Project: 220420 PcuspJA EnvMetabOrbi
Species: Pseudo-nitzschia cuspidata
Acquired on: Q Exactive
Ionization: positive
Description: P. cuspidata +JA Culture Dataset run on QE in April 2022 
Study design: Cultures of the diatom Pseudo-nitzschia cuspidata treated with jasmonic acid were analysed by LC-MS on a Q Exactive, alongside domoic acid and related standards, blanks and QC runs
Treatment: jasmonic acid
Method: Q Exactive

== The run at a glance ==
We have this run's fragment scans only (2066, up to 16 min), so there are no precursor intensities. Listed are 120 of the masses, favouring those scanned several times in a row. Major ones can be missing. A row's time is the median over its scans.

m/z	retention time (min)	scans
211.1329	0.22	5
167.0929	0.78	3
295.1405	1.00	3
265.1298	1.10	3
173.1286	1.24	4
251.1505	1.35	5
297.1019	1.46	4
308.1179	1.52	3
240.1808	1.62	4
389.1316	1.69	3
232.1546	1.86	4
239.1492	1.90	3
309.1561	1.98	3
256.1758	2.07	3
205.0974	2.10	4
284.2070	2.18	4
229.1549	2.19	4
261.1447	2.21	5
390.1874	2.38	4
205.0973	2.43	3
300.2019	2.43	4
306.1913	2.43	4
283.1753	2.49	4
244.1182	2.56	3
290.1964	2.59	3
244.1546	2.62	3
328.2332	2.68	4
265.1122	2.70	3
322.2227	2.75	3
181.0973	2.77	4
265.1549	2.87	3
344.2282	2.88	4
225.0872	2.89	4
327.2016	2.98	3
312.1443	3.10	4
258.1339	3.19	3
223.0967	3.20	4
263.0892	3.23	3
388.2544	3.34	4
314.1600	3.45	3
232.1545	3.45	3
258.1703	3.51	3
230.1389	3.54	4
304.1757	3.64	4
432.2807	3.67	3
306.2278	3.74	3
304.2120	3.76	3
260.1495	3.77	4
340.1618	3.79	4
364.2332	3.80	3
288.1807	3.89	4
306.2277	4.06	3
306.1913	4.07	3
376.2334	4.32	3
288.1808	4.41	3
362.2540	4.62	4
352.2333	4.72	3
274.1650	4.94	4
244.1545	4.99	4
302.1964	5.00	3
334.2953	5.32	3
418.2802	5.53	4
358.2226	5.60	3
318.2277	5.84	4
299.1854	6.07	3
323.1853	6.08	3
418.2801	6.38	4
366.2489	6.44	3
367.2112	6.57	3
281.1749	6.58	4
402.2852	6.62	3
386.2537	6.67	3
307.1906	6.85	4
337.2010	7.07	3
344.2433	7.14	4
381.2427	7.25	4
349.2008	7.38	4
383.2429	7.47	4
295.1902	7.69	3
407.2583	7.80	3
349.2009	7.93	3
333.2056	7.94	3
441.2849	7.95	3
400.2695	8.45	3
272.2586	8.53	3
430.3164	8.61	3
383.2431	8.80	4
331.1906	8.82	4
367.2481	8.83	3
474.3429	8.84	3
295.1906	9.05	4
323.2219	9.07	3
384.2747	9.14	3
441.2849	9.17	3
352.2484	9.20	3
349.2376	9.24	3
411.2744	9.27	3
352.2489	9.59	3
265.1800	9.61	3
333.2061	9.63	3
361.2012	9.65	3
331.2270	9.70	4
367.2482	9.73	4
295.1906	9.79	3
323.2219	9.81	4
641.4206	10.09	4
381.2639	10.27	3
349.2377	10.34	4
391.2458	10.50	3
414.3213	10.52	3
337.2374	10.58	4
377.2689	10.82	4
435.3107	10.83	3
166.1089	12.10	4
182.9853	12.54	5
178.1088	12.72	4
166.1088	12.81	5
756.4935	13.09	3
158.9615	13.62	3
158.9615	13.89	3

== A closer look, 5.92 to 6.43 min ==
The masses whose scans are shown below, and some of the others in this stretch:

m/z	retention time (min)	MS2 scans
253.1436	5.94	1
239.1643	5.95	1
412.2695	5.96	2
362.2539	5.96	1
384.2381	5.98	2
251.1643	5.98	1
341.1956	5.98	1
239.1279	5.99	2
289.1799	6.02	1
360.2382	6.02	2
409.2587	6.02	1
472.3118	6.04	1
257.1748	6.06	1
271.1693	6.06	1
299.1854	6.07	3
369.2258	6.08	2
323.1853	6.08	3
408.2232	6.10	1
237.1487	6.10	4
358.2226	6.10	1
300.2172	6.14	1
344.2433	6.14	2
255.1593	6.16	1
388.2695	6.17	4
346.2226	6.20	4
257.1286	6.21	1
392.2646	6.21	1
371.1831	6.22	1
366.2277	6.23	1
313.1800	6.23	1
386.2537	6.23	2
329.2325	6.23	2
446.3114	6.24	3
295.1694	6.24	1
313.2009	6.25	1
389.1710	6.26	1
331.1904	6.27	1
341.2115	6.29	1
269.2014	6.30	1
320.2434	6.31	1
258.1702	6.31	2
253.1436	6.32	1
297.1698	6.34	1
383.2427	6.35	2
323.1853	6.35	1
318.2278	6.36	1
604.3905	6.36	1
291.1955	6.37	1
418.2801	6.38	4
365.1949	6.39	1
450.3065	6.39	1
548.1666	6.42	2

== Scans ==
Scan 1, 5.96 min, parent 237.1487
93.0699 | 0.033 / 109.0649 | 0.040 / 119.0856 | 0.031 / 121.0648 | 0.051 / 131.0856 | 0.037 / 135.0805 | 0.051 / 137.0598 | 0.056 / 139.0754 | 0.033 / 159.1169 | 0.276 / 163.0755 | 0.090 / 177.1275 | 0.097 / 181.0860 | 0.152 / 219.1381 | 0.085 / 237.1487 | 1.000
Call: The ion is C14H21O3+. (p = 1.00).
Fragment ions:
- m/z 237.1487 precursor
- m/z 219.1381 C14H19O2+ (loss of H2O)
- m/z 181.0860 C10H13O3+ (loss of C4H8)
- m/z 177.1275 C12H17O+ (loss of C2H4O2)
- m/z 163.0755 C10H11O2+ (loss of C4H10O)
- m/z 139.0754 C8H11O2+ (loss of C6H10O)
- m/z 137.0598 C8H9O2+
- m/z 135.0805 C9H11O+
- m/z 131.0856 C10H11+
- m/z 121.0648 C8H9O+
- m/z 119.0856 C9H11+
- m/z 109.0649 C7H9O+
- m/z 93.0699 C7H9+

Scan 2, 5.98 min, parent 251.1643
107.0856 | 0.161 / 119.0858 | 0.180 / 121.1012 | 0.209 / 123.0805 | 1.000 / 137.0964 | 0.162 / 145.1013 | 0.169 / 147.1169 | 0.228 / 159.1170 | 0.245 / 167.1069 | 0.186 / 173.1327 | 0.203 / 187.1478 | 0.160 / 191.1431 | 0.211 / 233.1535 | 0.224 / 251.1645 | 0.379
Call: The ion is C15H23O3+. (p = 1.00).
Fragment ions:
- m/z 251.1645 precursor
- m/z 233.1535 C15H21O2+ (loss of H2O)
- m/z 191.1431 C13H19O+ (loss of C2H4O2)
- m/z 187.1478 C14H19+ (loss of CH2O2 + H2O)
- m/z 173.1327 C13H17+ (loss of C2H6O3)
- m/z 167.1069 C10H15O2+ (loss of C5H8O)
- m/z 147.1169 C11H15+
- m/z 145.1013 C11H13+
- m/z 119.0858 C9H11+
- m/z 107.0856 C8H11+

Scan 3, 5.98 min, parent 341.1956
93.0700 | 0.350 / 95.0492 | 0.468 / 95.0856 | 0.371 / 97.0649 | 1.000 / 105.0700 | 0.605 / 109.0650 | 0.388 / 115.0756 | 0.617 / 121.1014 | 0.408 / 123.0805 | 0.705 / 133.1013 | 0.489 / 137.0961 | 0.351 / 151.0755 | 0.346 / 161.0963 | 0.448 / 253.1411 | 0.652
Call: Fragments with one fitting formula: 151.0755 C9H11O2+, 115.0756 C6H11O2+, 109.0650 C7H9O+, 105.0700 C8H9+, 97.0649 C6H9O+, 95.0856 C7H11+, 95.0492 C6H7O+, 93.0700 C7H9+. No formula scored well. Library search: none.

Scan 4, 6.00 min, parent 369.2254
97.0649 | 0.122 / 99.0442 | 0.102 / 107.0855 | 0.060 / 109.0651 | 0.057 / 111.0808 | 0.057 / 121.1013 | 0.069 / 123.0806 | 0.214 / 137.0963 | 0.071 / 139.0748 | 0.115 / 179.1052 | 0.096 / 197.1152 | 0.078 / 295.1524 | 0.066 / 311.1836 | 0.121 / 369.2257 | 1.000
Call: Fragments with one fitting formula: 111.0808 C7H11O+, 109.0651 C7H9O+, 107.0855 C8H11+, 99.0442 C5H7O2+, 97.0649 C6H9O+. Formula candidates: C18H34NaO6+ 0.09. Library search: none.

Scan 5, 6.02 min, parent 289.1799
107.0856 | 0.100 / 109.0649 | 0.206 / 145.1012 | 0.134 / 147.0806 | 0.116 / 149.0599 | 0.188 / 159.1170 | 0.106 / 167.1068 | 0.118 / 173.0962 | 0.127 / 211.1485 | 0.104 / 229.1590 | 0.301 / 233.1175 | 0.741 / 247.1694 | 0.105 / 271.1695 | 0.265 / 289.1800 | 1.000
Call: The ion is C18H25O3+. (p = 0.99).
Fragment ions:
- m/z 289.1800 precursor
- m/z 271.1695 C18H23O2+ (loss of H2O)
- m/z 247.1694 C16H23O2+ (loss of C2H2O)
- m/z 233.1175 C14H17O3+ (loss of C4H8)
- m/z 229.1590 C16H21O+ (loss of C2H4O2)
- m/z 211.1485 C16H19+ (loss of C2H6O3)
- m/z 173.0962 C12H13O+
- m/z 167.1068 C10H15O2+
- m/z 149.0599 C9H9O2+
- m/z 147.0806 C10H11O+
- m/z 145.1012 C11H13+
- m/z 109.0649 C7H9O+
- m/z 107.0856 C8H11+

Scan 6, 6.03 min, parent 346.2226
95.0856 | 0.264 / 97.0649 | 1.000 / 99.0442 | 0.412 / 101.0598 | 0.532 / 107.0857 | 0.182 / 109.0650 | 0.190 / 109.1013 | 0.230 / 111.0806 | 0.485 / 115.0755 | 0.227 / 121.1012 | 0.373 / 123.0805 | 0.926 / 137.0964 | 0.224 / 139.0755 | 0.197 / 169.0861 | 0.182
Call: The ion is C17H32NO6+. (p = 0.96).
Fragment ions:
- m/z 169.0861 C9H13O3+
- m/z 139.0755 C8H11O2+
- m/z 115.0755 C6H11O2+
- m/z 111.0806 C7H11O+
- m/z 109.1013 C8H13+
- m/z 109.0650 C7H9O+
- m/z 107.0857 C8H11+
- m/z 101.0598 C5H9O2+
- m/z 99.0442 C5H7O2+
- m/z 97.0649 C6H9O+
- m/z 95.0856 C7H11+

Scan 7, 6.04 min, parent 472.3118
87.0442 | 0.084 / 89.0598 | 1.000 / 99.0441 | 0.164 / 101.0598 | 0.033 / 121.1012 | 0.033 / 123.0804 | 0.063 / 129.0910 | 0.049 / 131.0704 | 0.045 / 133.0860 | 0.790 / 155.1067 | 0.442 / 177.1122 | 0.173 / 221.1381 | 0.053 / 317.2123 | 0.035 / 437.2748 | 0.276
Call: Ion C21H46NO10+, likely [M+NH4]+ of C21H42O10; structure open. (p = 0.85).
Fragment ions:
- m/z 437.2748 C21H41O9+ (loss of H2O + NH3)
- m/z 221.1381 C10H21O5+
- m/z 177.1122 C8H17O4+
- m/z 155.1067 C9H15O2+
- m/z 131.0704 C6H11O3+
- m/z 129.0910 C7H13O2+
- m/z 99.0441 C5H7O2+
- m/z 89.0598 C4H9O2+
- m/z 87.0442 C4H7O2+

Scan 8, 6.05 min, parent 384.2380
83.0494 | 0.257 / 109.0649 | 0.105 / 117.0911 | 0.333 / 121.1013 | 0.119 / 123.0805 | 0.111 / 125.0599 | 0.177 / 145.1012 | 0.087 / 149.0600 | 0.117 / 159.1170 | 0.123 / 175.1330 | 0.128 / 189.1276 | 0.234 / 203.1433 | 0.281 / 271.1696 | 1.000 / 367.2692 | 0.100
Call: Ion C20H34NO6+, likely [M+NH4]+ of C20H30O6; structure open. (p = 0.95).
Fragment ions:
- m/z 271.1696 C18H23O2+
- m/z 203.1433 C14H19O+
- m/z 189.1276 C13H17O+
- m/z 175.1330 C9H19O3+
- m/z 149.0600 C9H9O2+
- m/z 145.1012 C11H13+
- m/z 125.0599 C7H9O2+
- m/z 117.0911 C6H13O2+
- m/z 109.0649 C7H9O+
- m/z 83.0494 C5H7O+

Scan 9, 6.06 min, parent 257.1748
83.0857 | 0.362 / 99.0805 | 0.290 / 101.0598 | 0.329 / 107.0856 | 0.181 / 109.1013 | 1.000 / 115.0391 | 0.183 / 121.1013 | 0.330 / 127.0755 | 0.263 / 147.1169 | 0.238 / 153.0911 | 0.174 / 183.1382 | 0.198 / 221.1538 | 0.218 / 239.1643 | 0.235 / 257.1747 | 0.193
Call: The ion is C14H25O4+. (p = 0.99).
Fragment ions:
- m/z 257.1747 precursor
- m/z 239.1643 C14H23O3+ (loss of H2O)
- m/z 221.1538 C14H21O2+ (loss of 2 H2O)
- m/z 183.1382 C11H19O2+ (loss of C3H6O2)
- m/z 153.0911 C9H13O2+
- m/z 147.1169 C11H15+
- m/z 127.0755 C7H11O2+
- m/z 115.0391 C5H7O3+
- m/z 109.1013 C8H13+
- m/z 107.0856 C8H11+
- m/z 101.0598 C5H9O2+
- m/z 99.0805 C6H11O+
- m/z 83.0857 C6H11+

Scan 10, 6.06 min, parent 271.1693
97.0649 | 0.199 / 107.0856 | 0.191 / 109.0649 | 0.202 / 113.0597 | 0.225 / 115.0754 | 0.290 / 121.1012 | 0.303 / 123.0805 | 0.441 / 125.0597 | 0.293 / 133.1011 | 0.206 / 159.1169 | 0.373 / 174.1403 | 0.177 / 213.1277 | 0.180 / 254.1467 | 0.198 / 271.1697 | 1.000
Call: Tentative composition C18H23O2+. (p = 0.79).
Fragment ions:
- m/z 271.1697 precursor
- m/z 213.1277 C15H17O+ (loss of C3H6O)
- m/z 174.1403 C13H18+•
- m/z 125.0597 C7H9O2+
- m/z 115.0754 C6H11O2+
- m/z 113.0597 C6H9O2+
- m/z 109.0649 C7H9O+
- m/z 107.0856 C8H11+
- m/z 97.0649 C6H9O+

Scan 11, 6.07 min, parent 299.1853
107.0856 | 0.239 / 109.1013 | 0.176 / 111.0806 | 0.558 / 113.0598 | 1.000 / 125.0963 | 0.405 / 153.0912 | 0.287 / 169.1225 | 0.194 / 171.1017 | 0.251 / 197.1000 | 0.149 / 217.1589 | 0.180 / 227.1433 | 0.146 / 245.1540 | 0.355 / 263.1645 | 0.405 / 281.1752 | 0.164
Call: The ion is C16H27O5+. (p = 0.99).
Fragment ions:
- m/z 281.1752 C16H25O4+ (loss of H2O)
- m/z 263.1645 C16H23O3+ (loss of 2 H2O)
- m/z 245.1540 C16H21O2+ (loss of 3 H2O)
- m/z 227.1433 C16H19O+
- m/z 217.1589 C15H21O+
- m/z 171.1017 C9H15O3+
- m/z 169.1225 C10H17O2+
- m/z 153.0912 C9H13O2+
- m/z 125.0963 C8H13O+
- m/z 113.0598 C6H9O2+
- m/z 111.0806 C7H11O+
- m/z 109.1013 C8H13+
- m/z 107.0856 C8H11+

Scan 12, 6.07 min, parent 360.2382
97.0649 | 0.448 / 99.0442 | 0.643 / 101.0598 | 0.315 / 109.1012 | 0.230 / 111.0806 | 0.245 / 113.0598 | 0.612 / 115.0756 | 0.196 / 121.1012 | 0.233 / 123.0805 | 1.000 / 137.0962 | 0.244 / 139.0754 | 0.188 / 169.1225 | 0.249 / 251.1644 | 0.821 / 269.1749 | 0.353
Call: Ion C18H34NO6+, likely [M+NH4]+ of C18H30O6; structure open. (p = 0.98).
Fragment ions:
- m/z 269.1749 C15H25O4+ (loss of C3H9NO2)
- m/z 251.1644 C15H23O3+
- m/z 169.1225 C10H17O2+
- m/z 139.0754 C8H11O2+
- m/z 115.0756 C6H11O2+
- m/z 113.0598 C6H9O2+
- m/z 111.0806 C7H11O+
- m/z 109.1012 C8H13+
- m/z 101.0598 C5H9O2+
- m/z 99.0442 C5H7O2+
- m/z 97.0649 C6H9O+

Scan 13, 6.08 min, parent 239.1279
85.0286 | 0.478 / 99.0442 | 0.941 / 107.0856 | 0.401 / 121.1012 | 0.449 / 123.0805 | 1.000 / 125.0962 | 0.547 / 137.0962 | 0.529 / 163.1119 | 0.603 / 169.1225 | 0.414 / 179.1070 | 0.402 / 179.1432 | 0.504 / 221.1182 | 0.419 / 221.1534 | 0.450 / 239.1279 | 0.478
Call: The ion is C13H19O4+. (p = 0.97).
Fragment ions:
- m/z 239.1279 precursor
- m/z 221.1182 C13H17O3+ (loss of H2O)
- m/z 179.1070 C11H15O2+ (loss of C2H4O2)
- m/z 169.1225 C10H17O2+ (loss of C3H2O2)
- m/z 163.1119 C11H15O+ (loss of C2H4O3)
- m/z 125.0962 C8H13O+
- m/z 107.0856 C8H11+
- m/z 99.0442 C5H7O2+
- m/z 85.0286 C4H5O2+

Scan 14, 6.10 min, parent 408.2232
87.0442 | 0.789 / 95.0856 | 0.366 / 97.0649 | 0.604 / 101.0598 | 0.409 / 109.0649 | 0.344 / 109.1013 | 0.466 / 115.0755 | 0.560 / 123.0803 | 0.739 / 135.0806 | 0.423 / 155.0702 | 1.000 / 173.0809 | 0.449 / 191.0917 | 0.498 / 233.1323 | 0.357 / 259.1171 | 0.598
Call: Tentative composition C18H34NO9+. The call may need more than this one scan. (p = 0.66).
Fragment ions:
- m/z 259.1171 C12H19O6+
- m/z 191.0917 C8H15O5+
- m/z 173.0809 C8H13O4+
- m/z 155.0702 C8H11O3+
- m/z 135.0806 C9H11O+
- m/z 115.0755 C6H11O2+
- m/z 109.1013 C8H13+
- m/z 109.0649 C7H9O+
- m/z 101.0598 C5H9O2+
- m/z 97.0649 C6H9O+
- m/z 95.0856 C7H11+
- m/z 87.0442 C4H7O2+

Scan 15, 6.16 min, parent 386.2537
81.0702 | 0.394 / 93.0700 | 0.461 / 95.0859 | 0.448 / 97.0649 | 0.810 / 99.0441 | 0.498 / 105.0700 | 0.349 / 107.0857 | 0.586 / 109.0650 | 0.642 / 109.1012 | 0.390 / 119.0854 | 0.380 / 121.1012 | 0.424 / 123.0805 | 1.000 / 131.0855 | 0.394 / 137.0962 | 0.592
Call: Ion C20H36NO6+, likely [M+NH4]+ of C20H32O6; structure open. (p = 0.85).
Fragment ions:
- m/z 131.0855 C10H11+
- m/z 119.0854 C9H11+
- m/z 109.1012 C8H13+
- m/z 109.0650 C7H9O+
- m/z 107.0857 C8H11+
- m/z 105.0700 C8H9+
- m/z 99.0441 C5H7O2+
- m/z 97.0649 C6H9O+
- m/z 95.0859 C7H11+
- m/z 93.0700 C7H9+
- m/z 81.0702 C6H9+

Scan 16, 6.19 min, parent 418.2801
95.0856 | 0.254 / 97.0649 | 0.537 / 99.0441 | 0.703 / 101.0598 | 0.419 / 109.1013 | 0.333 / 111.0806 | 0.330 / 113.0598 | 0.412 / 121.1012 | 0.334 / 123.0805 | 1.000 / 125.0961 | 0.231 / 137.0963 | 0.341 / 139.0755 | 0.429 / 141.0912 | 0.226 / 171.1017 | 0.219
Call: Ion C21H40NO7+, likely [M+NH4]+ of C21H36O7; structure open. (p = 0.89).
Fragment ions:
- m/z 171.1017 C9H15O3+
- m/z 141.0912 C8H13O2+
- m/z 139.0755 C8H11O2+
- m/z 125.0961 C8H13O+
- m/z 113.0598 C6H9O2+
- m/z 111.0806 C7H11O+
- m/z 109.1013 C8H13+
- m/z 101.0598 C5H9O2+
- m/z 99.0441 C5H7O2+
- m/z 97.0649 C6H9O+
- m/z 95.0856 C7H11+

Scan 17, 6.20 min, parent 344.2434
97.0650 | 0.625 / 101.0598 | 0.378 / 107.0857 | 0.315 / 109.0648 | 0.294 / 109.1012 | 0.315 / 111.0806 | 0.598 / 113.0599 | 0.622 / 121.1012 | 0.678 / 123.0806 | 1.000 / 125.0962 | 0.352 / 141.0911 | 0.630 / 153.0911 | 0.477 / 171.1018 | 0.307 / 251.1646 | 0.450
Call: Ion C18H34NO5+, likely [M+NH4]+ of C18H30O5; structure open. This scan alone may not settle the call. (p = 0.92).
Fragment ions:
- m/z 251.1646 C15H23O3+
- m/z 171.1018 C9H15O3+
- m/z 153.0911 C9H13O2+
- m/z 141.0911 C8H13O2+
- m/z 125.0962 C8H13O+
- m/z 113.0599 C6H9O2+
- m/z 111.0806 C7H11O+
- m/z 109.1012 C8H13+
- m/z 109.0648 C7H9O+
- m/z 107.0857 C8H11+
- m/z 101.0598 C5H9O2+
- m/z 97.0650 C6H9O+

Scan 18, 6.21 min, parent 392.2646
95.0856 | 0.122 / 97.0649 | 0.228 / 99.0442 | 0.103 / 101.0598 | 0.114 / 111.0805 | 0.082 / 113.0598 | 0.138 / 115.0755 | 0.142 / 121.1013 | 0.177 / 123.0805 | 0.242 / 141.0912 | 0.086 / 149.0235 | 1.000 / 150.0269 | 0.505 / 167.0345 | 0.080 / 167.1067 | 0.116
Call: Tentative composition C19H38NO7+. Another ion of the same compound would help confirm this. (p = 0.88).
Fragment ions:
- m/z 167.1067 C10H15O2+
- m/z 167.0345 C8H7O4+
- m/z 149.0235 C8H5O3+
- m/z 141.0912 C8H13O2+
- m/z 115.0755 C6H11O2+
- m/z 113.0598 C6H9O2+
- m/z 111.0805 C7H11O+
- m/z 101.0598 C5H9O2+
- m/z 99.0442 C5H7O2+
- m/z 97.0649 C6H9O+
- m/z 95.0856 C7H11+

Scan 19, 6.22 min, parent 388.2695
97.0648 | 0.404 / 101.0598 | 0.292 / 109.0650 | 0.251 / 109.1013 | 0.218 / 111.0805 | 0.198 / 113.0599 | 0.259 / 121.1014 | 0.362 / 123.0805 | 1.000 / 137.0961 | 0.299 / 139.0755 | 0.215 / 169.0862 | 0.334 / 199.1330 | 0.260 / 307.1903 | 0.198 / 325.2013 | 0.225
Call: Tentative composition C20H38NO6+. The call may need more than this one scan. (p = 0.74).
Fragment ions:
- m/z 325.2013 C18H29O5+
- m/z 307.1903 C18H27O4+
- m/z 199.1330 C11H19O3+
- m/z 169.0862 C9H13O3+
- m/z 139.0755 C8H11O2+
- m/z 113.0599 C6H9O2+
- m/z 111.0805 C7H11O+
- m/z 109.1013 C8H13+
- m/z 109.0650 C7H9O+
- m/z 101.0598 C5H9O2+
- m/z 97.0648 C6H9O+

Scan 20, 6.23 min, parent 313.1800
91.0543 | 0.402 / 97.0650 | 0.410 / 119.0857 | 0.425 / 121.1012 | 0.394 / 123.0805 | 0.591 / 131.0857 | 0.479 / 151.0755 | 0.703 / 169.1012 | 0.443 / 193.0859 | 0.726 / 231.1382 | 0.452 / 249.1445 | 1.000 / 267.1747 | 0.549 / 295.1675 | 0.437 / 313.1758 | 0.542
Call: Mass differences fit CH2O2 to 267.1747. Fragments with one fitting formula: 169.1012 C13H13+, 151.0755 C9H11O2+, 131.0857 C10H11+, 119.0857 C9H11+, 97.0650 C6H9O+, 91.0543 C7H7+. Possible markers: 91.0543 (benzyl or tropylium). No formula scored well. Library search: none.

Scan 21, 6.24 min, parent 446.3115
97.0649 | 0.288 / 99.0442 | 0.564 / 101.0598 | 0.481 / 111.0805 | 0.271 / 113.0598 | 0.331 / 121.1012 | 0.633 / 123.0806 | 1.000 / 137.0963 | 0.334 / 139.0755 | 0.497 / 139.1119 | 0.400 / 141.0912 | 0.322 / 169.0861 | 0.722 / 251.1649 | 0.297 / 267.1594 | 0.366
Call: Fragments with one fitting formula: 169.0861 C9H13O3+, 141.0912 C8H13O2+, 139.1119 C9H15O+, 139.0755 C8H11O2+, 113.0598 C6H9O2+, 111.0805 C7H11O+, 101.0598 C5H9O2+, 99.0442 C5H7O2+, 97.0649 C6H9O+. Formula candidates: C23H44NO7+ 0.49. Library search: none.

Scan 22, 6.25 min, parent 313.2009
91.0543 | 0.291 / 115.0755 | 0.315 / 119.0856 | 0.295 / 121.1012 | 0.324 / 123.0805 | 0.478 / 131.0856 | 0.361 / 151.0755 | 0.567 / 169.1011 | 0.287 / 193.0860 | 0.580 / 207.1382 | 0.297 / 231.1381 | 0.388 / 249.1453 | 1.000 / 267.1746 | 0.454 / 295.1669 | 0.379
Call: Ion C17H29O5+, likely [M+H]+ of C17H28O5; structure open. This scan alone may not settle the call. (p = 0.78).
Structure candidates for C17H28O5 [M+H]+, most likely first:
- Arteether, CCOC1OC2OC3(C)CCC4C(C)CCC(C1C)C24OO3 (9%)
- methyl 9-(2-methoxy-3,4-dimethyl-5-oxofuran-2-yl)nonanoate, COC(=O)CCCCCCCCC1(OC)OC(=O)C(C)=C1C (8%)
- none of these (83%)
Fragment ions:
- m/z 231.1381 C15H19O2+
- m/z 207.1382 C13H19O2+
- m/z 169.1011 C13H13+
- m/z 151.0755 C9H11O2+
- m/z 131.0856 C10H11+
- m/z 119.0856 C9H11+
- m/z 115.0755 C6H11O2+
- m/z 91.0543 C7H7+

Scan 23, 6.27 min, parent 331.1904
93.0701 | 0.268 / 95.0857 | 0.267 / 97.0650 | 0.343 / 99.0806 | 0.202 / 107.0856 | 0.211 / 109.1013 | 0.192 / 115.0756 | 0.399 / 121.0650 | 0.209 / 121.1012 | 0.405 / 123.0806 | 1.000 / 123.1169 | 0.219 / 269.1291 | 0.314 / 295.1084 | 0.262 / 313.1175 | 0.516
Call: Ion C20H27O4+, likely [M+H]+ of C20H26O4; structure open. (p = 0.71).
Fragment ions:
- m/z 123.1169 C9H15+
- m/z 121.0650 C8H9O+
- m/z 115.0756 C6H11O2+
- m/z 109.1013 C8H13+
- m/z 107.0856 C8H11+
- m/z 99.0806 C6H11O+
- m/z 97.0650 C6H9O+
- m/z 95.0857 C7H11+
- m/z 93.0701 C7H9+

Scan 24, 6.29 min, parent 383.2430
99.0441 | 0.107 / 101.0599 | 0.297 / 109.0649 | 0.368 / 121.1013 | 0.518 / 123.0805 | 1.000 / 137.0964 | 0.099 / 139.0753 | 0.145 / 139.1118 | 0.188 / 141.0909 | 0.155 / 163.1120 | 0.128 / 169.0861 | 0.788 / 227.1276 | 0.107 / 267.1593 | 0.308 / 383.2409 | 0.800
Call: Comes out with scan 16, and the two masses fit one molecule, C21H36O7, as [M+NH4]+ there and [M+H-H2O]+ here. Without that clue: Formula candidates: C21H35O6+ 0.86. Assuming C21H35O6+: assigned ions: 267.1593 C15H23O4+, 227.1276 C12H19O4+, 169.0861 C9H13O3+, 163.1120 C11H15O+, 141.0909 C8H13O2+, 139.1118 C9H15O+, 139.0753 C8H11O2+, 109.0649 C7H9O+, 101.0599 C5H9O2+, 99.0441 C5H7O2+. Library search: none.

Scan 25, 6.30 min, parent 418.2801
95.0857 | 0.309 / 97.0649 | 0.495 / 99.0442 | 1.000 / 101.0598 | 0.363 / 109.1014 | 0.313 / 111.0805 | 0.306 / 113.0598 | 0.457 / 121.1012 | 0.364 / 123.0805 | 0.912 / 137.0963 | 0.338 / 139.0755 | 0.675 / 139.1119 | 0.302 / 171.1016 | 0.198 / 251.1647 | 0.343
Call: Ion C21H40NO7+, likely [M+NH4]+ of C21H36O7; structure open. (p = 0.88).
Fragment ions:
- m/z 171.1016 C9H15O3+
- m/z 139.1119 C9H15O+
- m/z 139.0755 C8H11O2+
- m/z 113.0598 C6H9O2+
- m/z 111.0805 C7H11O+
- m/z 109.1014 C8H13+
- m/z 101.0598 C5H9O2+
- m/z 99.0442 C5H7O2+
- m/z 97.0649 C6H9O+
- m/z 95.0857 C7H11+

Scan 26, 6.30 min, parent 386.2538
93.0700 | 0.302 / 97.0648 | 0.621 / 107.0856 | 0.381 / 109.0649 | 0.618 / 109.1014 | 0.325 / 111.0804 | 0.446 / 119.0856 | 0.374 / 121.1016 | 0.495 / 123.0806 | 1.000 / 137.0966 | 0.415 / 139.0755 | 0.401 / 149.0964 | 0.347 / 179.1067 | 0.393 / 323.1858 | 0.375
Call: Ion C20H36NO6+, likely [M+NH4]+ of C20H32O6; structure open. (p = 0.84).
Fragment ions:
- m/z 323.1858 C18H27O5+
- m/z 179.1067 C11H15O2+
- m/z 149.0964 C10H13O+
- m/z 139.0755 C8H11O2+
- m/z 119.0856 C9H11+
- m/z 111.0804 C7H11O+
- m/z 109.1014 C8H13+
- m/z 109.0649 C7H9O+
- m/z 107.0856 C8H11+
- m/z 97.0648 C6H9O+
- m/z 93.0700 C7H9+

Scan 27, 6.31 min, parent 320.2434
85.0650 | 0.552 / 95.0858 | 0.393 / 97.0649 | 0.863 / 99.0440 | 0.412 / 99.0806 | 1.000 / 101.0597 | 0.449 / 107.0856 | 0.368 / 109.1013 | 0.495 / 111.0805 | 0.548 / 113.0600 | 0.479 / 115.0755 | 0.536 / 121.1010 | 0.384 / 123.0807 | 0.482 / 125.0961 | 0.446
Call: Ion C16H34NO5+, likely [M+NH4]+ of C16H30O5; structure open. (p = 0.84).
Fragment ions:
- m/z 125.0961 C8H13O+
- m/z 115.0755 C6H11O2+
- m/z 113.0600 C6H9O2+
- m/z 111.0805 C7H11O+
- m/z 109.1013 C8H13+
- m/z 107.0856 C8H11+
- m/z 101.0597 C5H9O2+
- m/z 99.0806 C6H11O+
- m/z 99.0440 C5H7O2+
- m/z 97.0649 C6H9O+
- m/z 95.0858 C7H11+
- m/z 85.0650 C5H9O+

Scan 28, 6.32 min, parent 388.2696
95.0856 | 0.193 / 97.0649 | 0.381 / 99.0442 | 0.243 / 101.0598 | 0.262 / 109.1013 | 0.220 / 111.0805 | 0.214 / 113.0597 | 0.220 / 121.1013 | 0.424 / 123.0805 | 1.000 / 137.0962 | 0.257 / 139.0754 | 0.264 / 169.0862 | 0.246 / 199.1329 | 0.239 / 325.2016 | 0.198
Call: Tentative composition C20H38NO6+. The call may need more than this one scan. (p = 0.74).
Fragment ions:
- m/z 325.2016 C18H29O5+
- m/z 199.1329 C11H19O3+
- m/z 169.0862 C9H13O3+
- m/z 139.0754 C8H11O2+
- m/z 113.0597 C6H9O2+
- m/z 111.0805 C7H11O+
- m/z 109.1013 C8H13+
- m/z 101.0598 C5H9O2+
- m/z 99.0442 C5H7O2+
- m/z 97.0649 C6H9O+
- m/z 95.0856 C7H11+

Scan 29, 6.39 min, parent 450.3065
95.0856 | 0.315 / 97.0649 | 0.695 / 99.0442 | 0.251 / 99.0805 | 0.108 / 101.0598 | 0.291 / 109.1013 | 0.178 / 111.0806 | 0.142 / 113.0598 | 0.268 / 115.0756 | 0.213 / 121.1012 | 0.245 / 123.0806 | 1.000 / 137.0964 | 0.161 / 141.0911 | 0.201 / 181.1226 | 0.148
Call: Formula candidates: C22H44NO8+ 0.87. If right, neutral C22H40O8, [M+NH4]+. Assuming C22H44NO8+: assigned product ions: 181.1226 C11H17O2+, 141.0911 C8H13O2+, 115.0756 C6H11O2+, 113.0598 C6H9O2+, 111.0806 C7H11O+, 109.1013 C8H13+, 101.0598 C5H9O2+, 99.0805 C6H11O+, 99.0442 C5H7O2+, 97.0649 C6H9O+, 95.0856 C7H11+. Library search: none.

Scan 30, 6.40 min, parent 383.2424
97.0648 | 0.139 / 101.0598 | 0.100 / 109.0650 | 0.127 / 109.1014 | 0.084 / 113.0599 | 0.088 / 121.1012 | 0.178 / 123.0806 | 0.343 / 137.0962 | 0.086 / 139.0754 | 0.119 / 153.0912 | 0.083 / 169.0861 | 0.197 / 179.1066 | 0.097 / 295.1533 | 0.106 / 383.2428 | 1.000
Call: This mass peaks at the same time as that of scan 16, and together they fit one molecule, C21H36O7, as [M+NH4]+ there and [M+H-H2O]+ here. The ion is then C21H35O6+.
Fragment ions:
- m/z 383.2428 precursor
- m/z 179.1066 C11H15O2+
- m/z 169.0861 C9H13O3+
- m/z 153.0912 C9H13O2+
- m/z 139.0754 C8H11O2+
- m/z 113.0599 C6H9O2+
- m/z 109.1014 C8H13+
- m/z 109.0650 C7H9O+
- m/z 101.0598 C5H9O2+
- m/z 97.0648 C6H9O+

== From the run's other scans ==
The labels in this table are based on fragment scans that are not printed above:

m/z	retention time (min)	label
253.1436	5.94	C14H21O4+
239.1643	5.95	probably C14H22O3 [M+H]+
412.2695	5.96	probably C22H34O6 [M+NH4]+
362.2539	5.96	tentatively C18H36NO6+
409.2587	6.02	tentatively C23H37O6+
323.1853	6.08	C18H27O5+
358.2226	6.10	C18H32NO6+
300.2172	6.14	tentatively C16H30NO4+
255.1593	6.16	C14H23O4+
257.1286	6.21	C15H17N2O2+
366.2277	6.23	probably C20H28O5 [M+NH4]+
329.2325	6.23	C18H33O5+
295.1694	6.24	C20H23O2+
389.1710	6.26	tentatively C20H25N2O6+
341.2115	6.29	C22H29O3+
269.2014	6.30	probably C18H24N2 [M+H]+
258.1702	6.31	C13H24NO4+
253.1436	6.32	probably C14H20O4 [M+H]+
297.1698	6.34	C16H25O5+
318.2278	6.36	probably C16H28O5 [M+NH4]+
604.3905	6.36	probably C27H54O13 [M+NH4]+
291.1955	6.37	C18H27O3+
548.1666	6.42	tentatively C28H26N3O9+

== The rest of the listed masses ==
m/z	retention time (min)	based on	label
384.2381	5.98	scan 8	probably C20H30O6 [M+NH4]+
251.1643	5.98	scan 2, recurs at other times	C15H23O3+ (perhaps background, or a peak's tail)
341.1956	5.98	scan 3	no label
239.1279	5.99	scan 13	C13H19O4+
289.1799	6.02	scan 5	C18H25O3+
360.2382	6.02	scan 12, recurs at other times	probably C18H30O6 [M+NH4]+ (perhaps background, or a peak's tail)
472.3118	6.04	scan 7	probably C21H42O10 [M+NH4]+
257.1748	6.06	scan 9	C14H25O4+
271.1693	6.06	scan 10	tentatively C18H23O2+
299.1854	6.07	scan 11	C16H27O5+
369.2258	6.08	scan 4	no label
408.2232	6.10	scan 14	tentatively C18H34NO9+
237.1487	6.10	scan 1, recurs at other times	C14H21O3+ (perhaps background, or a peak's tail)
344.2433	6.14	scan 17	probably C18H30O5 [M+NH4]+
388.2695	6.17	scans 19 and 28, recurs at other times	tentatively C20H38NO6+ (perhaps background, or a peak's tail)
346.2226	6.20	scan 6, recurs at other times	C17H32NO6+ (perhaps background, or a peak's tail)
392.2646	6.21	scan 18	tentatively C19H38NO7+
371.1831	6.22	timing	probably [M+Na]+ of the molecule that gives 366.2277 (C20H28O5)
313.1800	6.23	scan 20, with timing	probably [M+H-H2O]+ of the molecule that gives 331.1904 (C20H26O4)
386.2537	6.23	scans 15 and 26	probably C20H32O6 [M+NH4]+
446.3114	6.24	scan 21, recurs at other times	no label (perhaps background, or a peak's tail)
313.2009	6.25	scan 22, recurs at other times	probably C17H28O5 [M+H]+ (perhaps background, or a peak's tail)
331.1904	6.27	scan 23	probably C20H26O4 [M+H]+
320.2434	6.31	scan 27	probably C16H30O5 [M+NH4]+
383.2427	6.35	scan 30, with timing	probably [M+H-H2O]+ of the molecule that gives 418.2801 (C21H36O7)
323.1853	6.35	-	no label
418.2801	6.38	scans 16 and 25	probably C21H36O7 [M+NH4]+
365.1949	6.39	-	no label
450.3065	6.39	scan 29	no label

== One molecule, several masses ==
- At 6.23 min, 2 masses probably come from one molecule, C20H28O5: 366.2277 [M+NH4]+ and 371.1831 [M+Na]+.
- At 6.27 min, 2 masses probably come from one molecule, C20H26O4: 331.1904 [M+H]+ and 313.1800 [M+H-H2O]+.
- At 6.38 min, 2 masses probably come from one molecule, C21H36O7: 418.2801 [M+NH4]+ and 383.2427 [M+H-H2O]+.